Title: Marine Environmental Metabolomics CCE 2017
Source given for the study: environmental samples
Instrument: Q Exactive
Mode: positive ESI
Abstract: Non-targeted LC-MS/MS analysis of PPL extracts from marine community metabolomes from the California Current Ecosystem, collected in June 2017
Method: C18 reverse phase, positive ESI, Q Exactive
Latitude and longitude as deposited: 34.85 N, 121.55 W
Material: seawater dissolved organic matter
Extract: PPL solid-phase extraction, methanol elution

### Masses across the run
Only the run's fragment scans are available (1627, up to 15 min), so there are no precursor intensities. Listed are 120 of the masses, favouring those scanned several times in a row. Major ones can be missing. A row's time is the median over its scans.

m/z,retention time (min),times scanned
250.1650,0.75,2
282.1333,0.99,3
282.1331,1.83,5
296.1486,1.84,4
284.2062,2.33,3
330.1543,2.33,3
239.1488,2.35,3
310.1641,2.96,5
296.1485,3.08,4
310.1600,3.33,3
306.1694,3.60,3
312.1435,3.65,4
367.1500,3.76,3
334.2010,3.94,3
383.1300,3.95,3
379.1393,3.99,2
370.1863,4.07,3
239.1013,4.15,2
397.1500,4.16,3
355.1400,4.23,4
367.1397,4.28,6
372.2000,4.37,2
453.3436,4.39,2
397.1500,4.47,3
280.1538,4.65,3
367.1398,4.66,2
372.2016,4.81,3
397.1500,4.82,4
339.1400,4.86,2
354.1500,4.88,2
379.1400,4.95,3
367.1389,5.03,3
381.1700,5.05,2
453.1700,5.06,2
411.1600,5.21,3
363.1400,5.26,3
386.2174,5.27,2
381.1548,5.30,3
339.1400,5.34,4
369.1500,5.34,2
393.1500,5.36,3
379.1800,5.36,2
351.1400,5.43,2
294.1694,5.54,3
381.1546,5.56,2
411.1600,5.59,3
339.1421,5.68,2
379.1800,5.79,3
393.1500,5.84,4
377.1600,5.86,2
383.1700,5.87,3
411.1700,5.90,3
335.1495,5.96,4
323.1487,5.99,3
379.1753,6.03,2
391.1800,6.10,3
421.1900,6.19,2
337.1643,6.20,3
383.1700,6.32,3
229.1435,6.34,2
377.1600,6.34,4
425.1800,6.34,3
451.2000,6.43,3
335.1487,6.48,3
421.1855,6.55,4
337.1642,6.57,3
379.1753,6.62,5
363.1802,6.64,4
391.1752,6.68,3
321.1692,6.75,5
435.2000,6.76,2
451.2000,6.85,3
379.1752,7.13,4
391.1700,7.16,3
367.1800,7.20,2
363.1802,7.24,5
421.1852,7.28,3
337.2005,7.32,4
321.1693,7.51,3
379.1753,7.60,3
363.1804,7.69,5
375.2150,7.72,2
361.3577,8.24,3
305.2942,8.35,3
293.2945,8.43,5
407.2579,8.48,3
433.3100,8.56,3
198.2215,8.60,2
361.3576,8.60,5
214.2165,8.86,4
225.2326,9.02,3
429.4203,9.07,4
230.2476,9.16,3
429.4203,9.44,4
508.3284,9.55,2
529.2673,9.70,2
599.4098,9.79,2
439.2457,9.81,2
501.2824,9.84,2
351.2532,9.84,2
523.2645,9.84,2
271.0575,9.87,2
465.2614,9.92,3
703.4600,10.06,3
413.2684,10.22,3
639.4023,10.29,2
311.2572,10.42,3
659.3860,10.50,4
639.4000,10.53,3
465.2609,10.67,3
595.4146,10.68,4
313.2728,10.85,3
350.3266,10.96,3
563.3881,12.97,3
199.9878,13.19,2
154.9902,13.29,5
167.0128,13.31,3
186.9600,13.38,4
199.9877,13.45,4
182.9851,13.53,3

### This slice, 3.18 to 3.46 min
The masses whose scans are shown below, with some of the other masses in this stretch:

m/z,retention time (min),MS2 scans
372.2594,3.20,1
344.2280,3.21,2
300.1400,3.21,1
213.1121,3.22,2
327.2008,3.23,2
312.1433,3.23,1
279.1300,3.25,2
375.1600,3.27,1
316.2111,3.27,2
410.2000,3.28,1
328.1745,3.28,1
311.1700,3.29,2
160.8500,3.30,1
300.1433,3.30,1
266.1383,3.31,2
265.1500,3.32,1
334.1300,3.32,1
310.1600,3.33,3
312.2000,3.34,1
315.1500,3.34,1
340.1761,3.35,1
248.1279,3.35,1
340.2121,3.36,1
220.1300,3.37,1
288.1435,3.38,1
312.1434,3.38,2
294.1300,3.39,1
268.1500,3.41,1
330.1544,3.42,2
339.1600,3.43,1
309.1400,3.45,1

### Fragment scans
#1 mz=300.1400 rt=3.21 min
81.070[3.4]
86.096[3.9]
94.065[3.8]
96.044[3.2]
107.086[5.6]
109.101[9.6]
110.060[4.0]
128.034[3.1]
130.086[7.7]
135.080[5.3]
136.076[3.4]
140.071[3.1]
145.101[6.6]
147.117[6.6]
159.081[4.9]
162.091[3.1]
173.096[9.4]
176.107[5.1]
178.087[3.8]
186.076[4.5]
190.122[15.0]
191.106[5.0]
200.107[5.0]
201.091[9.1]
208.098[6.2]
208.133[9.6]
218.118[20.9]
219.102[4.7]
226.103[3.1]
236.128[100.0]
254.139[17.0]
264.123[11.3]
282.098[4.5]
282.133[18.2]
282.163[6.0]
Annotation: By mass alone: 147.117 C11H15+, 135.080 C9H11O+, 130.086 C6H12NO2+, 109.101 C8H13+, 107.086 C8H11+.

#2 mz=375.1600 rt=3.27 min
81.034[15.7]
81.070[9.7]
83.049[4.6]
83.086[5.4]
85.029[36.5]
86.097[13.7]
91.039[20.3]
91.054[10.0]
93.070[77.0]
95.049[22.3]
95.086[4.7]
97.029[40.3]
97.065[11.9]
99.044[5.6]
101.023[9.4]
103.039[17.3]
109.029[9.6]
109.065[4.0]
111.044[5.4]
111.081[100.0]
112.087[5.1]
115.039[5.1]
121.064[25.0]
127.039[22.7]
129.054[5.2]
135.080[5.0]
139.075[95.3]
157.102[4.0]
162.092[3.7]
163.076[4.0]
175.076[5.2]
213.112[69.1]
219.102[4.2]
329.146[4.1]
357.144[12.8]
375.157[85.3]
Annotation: By mass alone: 139.075 C8H11O2+, 135.080 C9H11O+, 129.054 C6H9O3+, 127.039 C6H7O3+, 121.064 C8H9O+, 115.039 C5H7O3+, 112.087 C5H10N3+, 111.081 C7H11O+, 111.044 C6H7O2+, 109.029 C6H5O2+, 103.039 C4H7O3+, 101.023 C4H5O3+, 99.044 C5H7O2+, 97.065 C6H9O+, 97.029 C5H5O2+, 95.049 C6H7O+, 93.070 C7H9+, 91.054 C7H7+, 91.039 C3H7O3+, 86.097 C5H12N+, 85.029 C4H5O2+, 83.086 C6H11+, 81.070 C6H9+, 81.034 C5H5O+.

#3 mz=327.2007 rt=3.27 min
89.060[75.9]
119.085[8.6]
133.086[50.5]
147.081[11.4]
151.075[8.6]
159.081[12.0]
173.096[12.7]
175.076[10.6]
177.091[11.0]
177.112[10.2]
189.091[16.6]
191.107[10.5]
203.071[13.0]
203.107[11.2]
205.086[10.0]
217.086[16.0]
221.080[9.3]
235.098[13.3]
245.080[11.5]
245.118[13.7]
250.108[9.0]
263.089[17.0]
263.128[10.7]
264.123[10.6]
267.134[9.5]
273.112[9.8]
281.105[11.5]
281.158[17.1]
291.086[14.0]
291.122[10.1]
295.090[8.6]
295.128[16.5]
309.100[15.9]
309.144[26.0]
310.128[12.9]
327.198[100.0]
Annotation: Mass differences fit C2H6O to 281.158. By mass alone: 151.075 C9H11O2+, 133.086 C6H13O3+, 119.085 C9H11+, 89.060 C4H9O2+. Often a marker: 133.086 (polyethylene glycol unit), 89.060 (polyethylene glycol unit); isomers are possible.

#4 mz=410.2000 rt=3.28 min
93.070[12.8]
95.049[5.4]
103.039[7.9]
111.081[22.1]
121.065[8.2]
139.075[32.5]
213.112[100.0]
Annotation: By mass alone: 121.065 C8H9O+, 111.081 C7H11O+, 103.039 C4H7O3+, 95.049 C6H7O+, 93.070 C7H9+. Formula candidates: C21H32NO5S+, score 0.45.

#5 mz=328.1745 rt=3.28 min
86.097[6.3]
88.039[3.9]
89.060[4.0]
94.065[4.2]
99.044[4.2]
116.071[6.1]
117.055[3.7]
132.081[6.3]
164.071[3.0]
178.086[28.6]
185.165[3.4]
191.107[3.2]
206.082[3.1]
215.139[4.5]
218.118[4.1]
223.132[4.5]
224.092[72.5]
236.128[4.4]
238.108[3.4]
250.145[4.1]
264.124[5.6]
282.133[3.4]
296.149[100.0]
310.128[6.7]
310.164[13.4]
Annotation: Best ion formula, uncertain: C16H26NO6+. (p = 0.60).
Peak assignments: 86.097 C5H12N+; 94.065 C6H8N+; 99.044 C5H7O2+; 116.071 C5H10NO2+; 132.081 C9H10N+; 178.086 C10H12NO2+; 218.118 C13H16NO2+; 223.132 C13H19O3+; 224.092 C11H14NO4+; 236.128 C13H18NO3+ (loss of C3H8O3); 250.145 C14H20NO3+ (loss of C2H6O3); 264.124 C14H18NO4+; 296.149 C15H22NO5+ (loss of CH4O); 310.164 C16H24NO5+ (loss of H2O)

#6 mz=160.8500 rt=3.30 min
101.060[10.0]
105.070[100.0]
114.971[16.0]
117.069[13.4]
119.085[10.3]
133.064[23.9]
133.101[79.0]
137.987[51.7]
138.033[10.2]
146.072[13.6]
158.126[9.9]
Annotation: Unassigned.

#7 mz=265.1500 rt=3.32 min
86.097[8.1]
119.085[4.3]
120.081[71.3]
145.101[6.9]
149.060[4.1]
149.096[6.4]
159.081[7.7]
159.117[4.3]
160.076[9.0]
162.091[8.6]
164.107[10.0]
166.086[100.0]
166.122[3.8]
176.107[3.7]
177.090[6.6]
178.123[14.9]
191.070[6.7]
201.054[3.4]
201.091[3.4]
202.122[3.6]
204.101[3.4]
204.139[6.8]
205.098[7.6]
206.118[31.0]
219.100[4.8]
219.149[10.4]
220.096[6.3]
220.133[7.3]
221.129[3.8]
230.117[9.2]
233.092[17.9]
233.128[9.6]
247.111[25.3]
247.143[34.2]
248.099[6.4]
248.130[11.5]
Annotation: By mass alone: 120.081 C8H10N+, 86.097 C5H12N+. Often a marker: 120.081 (phenylalanine immonium); isomers are possible.

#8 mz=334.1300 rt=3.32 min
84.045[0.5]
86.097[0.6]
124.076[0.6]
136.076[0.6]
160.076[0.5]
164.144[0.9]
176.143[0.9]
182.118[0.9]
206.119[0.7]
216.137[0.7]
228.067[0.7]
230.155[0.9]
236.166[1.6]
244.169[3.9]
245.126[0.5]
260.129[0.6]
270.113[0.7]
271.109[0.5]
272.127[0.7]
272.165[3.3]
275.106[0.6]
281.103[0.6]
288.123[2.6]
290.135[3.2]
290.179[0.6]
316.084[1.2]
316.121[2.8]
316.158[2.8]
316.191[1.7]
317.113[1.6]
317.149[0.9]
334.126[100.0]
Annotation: Reads as calcium adduct ion (CaC14H25NO4Na+). (p = 0.59)

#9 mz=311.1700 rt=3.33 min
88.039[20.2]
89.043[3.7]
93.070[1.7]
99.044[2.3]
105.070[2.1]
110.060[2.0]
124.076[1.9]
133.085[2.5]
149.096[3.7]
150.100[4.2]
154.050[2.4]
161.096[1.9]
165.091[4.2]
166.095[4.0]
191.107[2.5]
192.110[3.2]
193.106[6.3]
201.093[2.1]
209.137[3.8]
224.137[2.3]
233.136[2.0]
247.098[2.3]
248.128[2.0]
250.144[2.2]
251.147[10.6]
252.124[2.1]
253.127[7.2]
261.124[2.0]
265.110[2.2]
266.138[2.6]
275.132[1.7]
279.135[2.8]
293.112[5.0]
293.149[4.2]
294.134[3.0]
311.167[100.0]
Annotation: By mass alone: 154.050 C7H8NO3+, 124.076 C7H10NO+, 110.060 C6H8NO+, 105.070 C8H9+, 99.044 C5H7O2+, 93.070 C7H9+, 88.039 C3H6NO2+.

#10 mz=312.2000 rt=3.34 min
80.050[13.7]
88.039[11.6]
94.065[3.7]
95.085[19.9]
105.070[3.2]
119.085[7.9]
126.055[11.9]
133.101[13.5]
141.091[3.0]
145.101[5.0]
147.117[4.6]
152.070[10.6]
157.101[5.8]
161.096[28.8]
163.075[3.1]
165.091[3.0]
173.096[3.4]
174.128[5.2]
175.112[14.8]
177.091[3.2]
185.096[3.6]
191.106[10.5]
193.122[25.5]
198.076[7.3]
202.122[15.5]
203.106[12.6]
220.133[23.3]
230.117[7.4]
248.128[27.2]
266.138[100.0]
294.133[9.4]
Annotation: By mass alone: 152.070 C8H10NO2+, 133.101 C10H13+, 126.055 C6H8NO2+, 119.085 C9H11+, 95.085 C7H11+, 88.039 C3H6NO2+, 80.050 C5H6N+.

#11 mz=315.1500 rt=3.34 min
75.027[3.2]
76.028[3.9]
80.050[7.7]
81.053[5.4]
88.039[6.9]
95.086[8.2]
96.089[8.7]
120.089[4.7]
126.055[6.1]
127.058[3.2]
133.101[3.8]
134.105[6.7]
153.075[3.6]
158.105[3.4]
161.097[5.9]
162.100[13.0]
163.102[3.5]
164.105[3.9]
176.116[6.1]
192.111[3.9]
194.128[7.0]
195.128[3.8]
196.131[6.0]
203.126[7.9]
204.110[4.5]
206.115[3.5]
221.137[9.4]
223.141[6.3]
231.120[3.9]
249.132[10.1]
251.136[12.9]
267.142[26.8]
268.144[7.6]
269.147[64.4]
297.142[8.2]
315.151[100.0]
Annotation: By mass alone: 133.101 C10H13+, 126.055 C6H8NO2+, 95.086 C7H11+, 88.039 C3H6NO2+, 80.050 C5H6N+.

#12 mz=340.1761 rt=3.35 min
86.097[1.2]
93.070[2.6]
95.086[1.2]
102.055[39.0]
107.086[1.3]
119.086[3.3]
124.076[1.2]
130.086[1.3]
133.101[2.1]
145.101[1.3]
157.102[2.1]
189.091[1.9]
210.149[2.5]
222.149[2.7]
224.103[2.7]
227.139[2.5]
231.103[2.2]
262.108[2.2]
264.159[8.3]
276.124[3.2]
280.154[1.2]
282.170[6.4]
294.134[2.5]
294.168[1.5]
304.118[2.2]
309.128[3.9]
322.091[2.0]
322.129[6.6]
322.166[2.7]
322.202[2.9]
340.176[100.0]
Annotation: Best ion formula, uncertain: C17H26NO6+. A better scan would help confirm this. (p = 0.59).
Peak assignments: 93.070 C7H9+; 119.086 C9H11+; 133.101 C10H13+; 157.102 C12H13+; 189.091 C12H13O2+; 210.149 C12H20NO2+; 222.149 C13H20NO2+; 262.108 C14H16NO4+; 264.159 C15H22NO3+ (loss of C2H4O3); 276.124 C15H18NO4+; 282.170 C15H24NO4+ (loss of C2H2O2); 294.134 C15H20NO5+ (loss of C2H6O); 322.166 C17H24NO5+ (loss of H2O); 340.176 precursor

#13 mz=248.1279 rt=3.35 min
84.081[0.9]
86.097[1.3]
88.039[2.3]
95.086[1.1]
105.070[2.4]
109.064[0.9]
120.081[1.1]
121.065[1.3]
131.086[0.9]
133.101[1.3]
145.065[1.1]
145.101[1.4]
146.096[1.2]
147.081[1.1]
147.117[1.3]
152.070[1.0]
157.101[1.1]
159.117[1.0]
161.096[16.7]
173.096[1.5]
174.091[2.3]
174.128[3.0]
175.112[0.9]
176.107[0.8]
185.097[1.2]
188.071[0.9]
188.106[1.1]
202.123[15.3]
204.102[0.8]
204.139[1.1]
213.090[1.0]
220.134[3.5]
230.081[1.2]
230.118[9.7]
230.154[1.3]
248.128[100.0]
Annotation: Ion formula C14H18NO3+; adduct and structure open. (p = 0.99).
Peak assignments: 84.081 C5H10N+; 86.097 C5H12N+; 88.039 C3H6NO2+; 95.086 C7H11+; 105.070 C8H9+; 109.064 C7H9O+; 120.081 C8H10N+; 121.065 C8H9O+; 131.086 C10H11+; 133.101 C10H13+; 145.065 C10H9O+; 146.096 C10H12N+; 147.081 C10H11O+; 147.117 C11H15+; 152.070 C8H10NO2+ (loss of C6H8O); 157.101 C12H13+ (loss of C2H5NO3); 159.117 C12H15+ (loss of C2H3NO3); 161.096 C11H13O+ (loss of C3H5NO2); 173.096 C12H13O+ (loss of C2H5NO2); 174.091 C11H12NO+ (loss of C3H6O2); 174.128 C12H16N+ (loss of C2H2O3); 175.112 C12H15O+ (loss of C2H3NO2); 176.107 C11H14NO+ (loss of C3H4O2); 185.097 C13H13O+ (loss of CH5NO2); 188.071 C11H10NO2+ (loss of C3H8O); 188.106 C12H14NO+ (loss of C2H4O2); 202.123 C13H16NO+ (loss of CH2O2); 204.102 C12H14NO2+ (loss of C2H4O); 204.139 C13H18NO+ (loss of CO2); 220.134 C13H18NO2+ (loss of CO); 230.118 C14H16NO2+ (loss of H2O); 248.128 precursor

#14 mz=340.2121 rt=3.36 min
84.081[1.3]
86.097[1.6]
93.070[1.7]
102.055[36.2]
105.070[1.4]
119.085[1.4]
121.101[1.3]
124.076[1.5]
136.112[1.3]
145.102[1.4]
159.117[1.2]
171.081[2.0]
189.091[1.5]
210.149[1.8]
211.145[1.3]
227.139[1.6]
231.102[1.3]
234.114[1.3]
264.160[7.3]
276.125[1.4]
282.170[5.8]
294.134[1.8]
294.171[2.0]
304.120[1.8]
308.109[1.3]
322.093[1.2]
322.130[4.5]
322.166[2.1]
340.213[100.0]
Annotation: Best ion formula, uncertain: C18H30NO5+. A better scan would help confirm this. (p = 0.86).
Peak assignments: 93.070 C7H9+; 171.081 C12H11O+; 210.149 C12H20NO2+; 264.160 C15H22NO3+ (loss of C3H8O2); 282.170 C15H24NO4+ (loss of C3H6O); 294.171 C16H24NO4+ (loss of C2H6O); 340.213 precursor

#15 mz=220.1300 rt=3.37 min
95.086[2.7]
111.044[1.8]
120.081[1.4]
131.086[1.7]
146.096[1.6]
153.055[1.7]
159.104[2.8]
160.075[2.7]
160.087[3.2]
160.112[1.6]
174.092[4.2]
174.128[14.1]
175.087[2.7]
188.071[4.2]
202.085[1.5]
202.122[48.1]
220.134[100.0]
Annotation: By mass alone: 160.087 C9H10N3+, 95.086 C7H11+.

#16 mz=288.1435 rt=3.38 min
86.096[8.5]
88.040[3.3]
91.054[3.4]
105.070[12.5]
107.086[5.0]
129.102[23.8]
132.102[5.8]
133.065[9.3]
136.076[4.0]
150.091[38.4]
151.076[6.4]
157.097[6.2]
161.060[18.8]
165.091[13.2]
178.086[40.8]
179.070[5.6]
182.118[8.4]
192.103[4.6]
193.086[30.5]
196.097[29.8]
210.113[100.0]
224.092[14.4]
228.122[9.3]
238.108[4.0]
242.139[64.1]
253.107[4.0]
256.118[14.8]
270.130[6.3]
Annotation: Best ion formula, uncertain: C13H22NO6+. (p = 0.65).
Peak assignments: 86.096 C5H12N+; 105.070 C8H9+; 107.086 C8H11+; 132.102 C6H14NO2+; 133.065 C9H9O+; 136.076 C8H10NO+; 150.091 C9H12NO+; 151.076 C9H11O2+; 161.060 C10H9O2+; 165.091 C10H13O2+; 178.086 C10H12NO2+; 179.070 C10H11O3+; 182.118 C10H16NO2+; 192.103 C11H14NO2+; 193.086 C11H13O3+; 196.097 C10H14NO3+ (loss of C3H8O3); 210.113 C11H16NO3+ (loss of C2H6O3); 224.092 C11H14NO4+; 238.108 C12H16NO4+; 242.139 C12H20NO4+ (loss of CH2O2); 256.118 C12H18NO5+ (loss of CH4O)

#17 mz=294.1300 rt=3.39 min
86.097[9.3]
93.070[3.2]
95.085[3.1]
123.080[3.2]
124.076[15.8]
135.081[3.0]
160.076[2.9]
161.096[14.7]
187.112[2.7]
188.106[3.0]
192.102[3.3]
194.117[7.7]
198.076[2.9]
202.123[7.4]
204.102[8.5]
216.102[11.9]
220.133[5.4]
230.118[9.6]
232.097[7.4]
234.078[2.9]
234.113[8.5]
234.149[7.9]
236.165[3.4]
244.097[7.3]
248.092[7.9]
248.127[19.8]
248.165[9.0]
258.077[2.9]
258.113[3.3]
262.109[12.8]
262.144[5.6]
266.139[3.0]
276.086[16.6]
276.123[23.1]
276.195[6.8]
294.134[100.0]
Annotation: By mass alone: 135.081 C9H11O+, 124.076 C7H10NO+, 123.080 C8H11O+, 95.085 C7H11+, 93.070 C7H9+, 86.097 C5H12N+. Often a marker: 86.097 (leucine or isoleucine immonium); isomers are possible.

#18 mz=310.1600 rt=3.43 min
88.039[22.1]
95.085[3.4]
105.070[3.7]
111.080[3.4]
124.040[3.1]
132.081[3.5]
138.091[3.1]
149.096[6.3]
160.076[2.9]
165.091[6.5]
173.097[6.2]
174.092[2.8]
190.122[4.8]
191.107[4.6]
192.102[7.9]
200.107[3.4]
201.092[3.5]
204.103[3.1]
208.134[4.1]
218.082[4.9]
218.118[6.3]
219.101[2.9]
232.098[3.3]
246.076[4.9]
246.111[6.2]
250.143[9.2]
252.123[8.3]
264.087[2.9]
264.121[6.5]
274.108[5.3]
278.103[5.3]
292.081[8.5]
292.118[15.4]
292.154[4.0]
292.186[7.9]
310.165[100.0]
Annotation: By mass alone: 149.096 C10H13O+, 138.091 C8H12NO+, 132.081 C9H10N+, 124.040 C6H6NO2+, 111.080 C7H11O+, 105.070 C8H9+, 95.085 C7H11+, 88.039 C3H6NO2+.

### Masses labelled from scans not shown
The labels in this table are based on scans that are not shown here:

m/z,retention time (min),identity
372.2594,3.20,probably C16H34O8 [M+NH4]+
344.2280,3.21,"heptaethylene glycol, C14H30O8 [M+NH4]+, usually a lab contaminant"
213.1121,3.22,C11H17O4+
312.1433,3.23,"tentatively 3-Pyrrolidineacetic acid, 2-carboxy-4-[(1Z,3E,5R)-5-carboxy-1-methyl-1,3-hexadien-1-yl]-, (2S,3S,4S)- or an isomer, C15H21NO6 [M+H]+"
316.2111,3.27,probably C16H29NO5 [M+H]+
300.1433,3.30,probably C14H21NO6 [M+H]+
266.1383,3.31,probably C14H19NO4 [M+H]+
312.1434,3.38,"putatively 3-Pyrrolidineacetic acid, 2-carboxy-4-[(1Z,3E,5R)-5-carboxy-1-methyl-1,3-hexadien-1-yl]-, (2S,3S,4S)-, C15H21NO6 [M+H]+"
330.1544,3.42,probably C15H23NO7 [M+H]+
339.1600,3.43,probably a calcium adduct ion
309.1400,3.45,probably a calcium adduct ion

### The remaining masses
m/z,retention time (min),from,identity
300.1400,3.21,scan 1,unassigned
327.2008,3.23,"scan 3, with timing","probably [M+H]+ of the molecule that gives 344.2280 (heptaethylene glycol), usually a lab contaminant"
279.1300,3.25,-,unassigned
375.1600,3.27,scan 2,unassigned
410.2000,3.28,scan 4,unassigned
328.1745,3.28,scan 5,tentatively C16H26NO6+
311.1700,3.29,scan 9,unassigned
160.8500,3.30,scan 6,unassigned
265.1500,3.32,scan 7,unassigned
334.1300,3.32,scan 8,probably a calcium adduct ion
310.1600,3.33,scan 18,unassigned
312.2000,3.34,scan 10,unassigned
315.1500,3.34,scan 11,unassigned
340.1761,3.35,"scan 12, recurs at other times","tentatively C17H26NO6+ (perhaps background, or a peak's tail)"
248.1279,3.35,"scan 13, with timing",probably [M+H-H2O]+ of the molecule that gives 266.1383 (C14H19NO4)
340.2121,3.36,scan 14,tentatively C18H30NO5+
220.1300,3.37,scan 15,unassigned
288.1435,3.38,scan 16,tentatively C13H22NO6+
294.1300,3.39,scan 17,unassigned
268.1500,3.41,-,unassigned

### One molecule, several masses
- At 3.21 min, 2 masses probably come from one molecule, heptaethylene glycol (C14H30O8), usually a lab contaminant: 344.2280 [M+NH4]+ and 327.2008 [M+H]+.
- At 3.31 min, 2 masses probably come from one molecule, C14H19NO4: 266.1383 [M+H]+ and 248.1279 [M+H-H2O]+.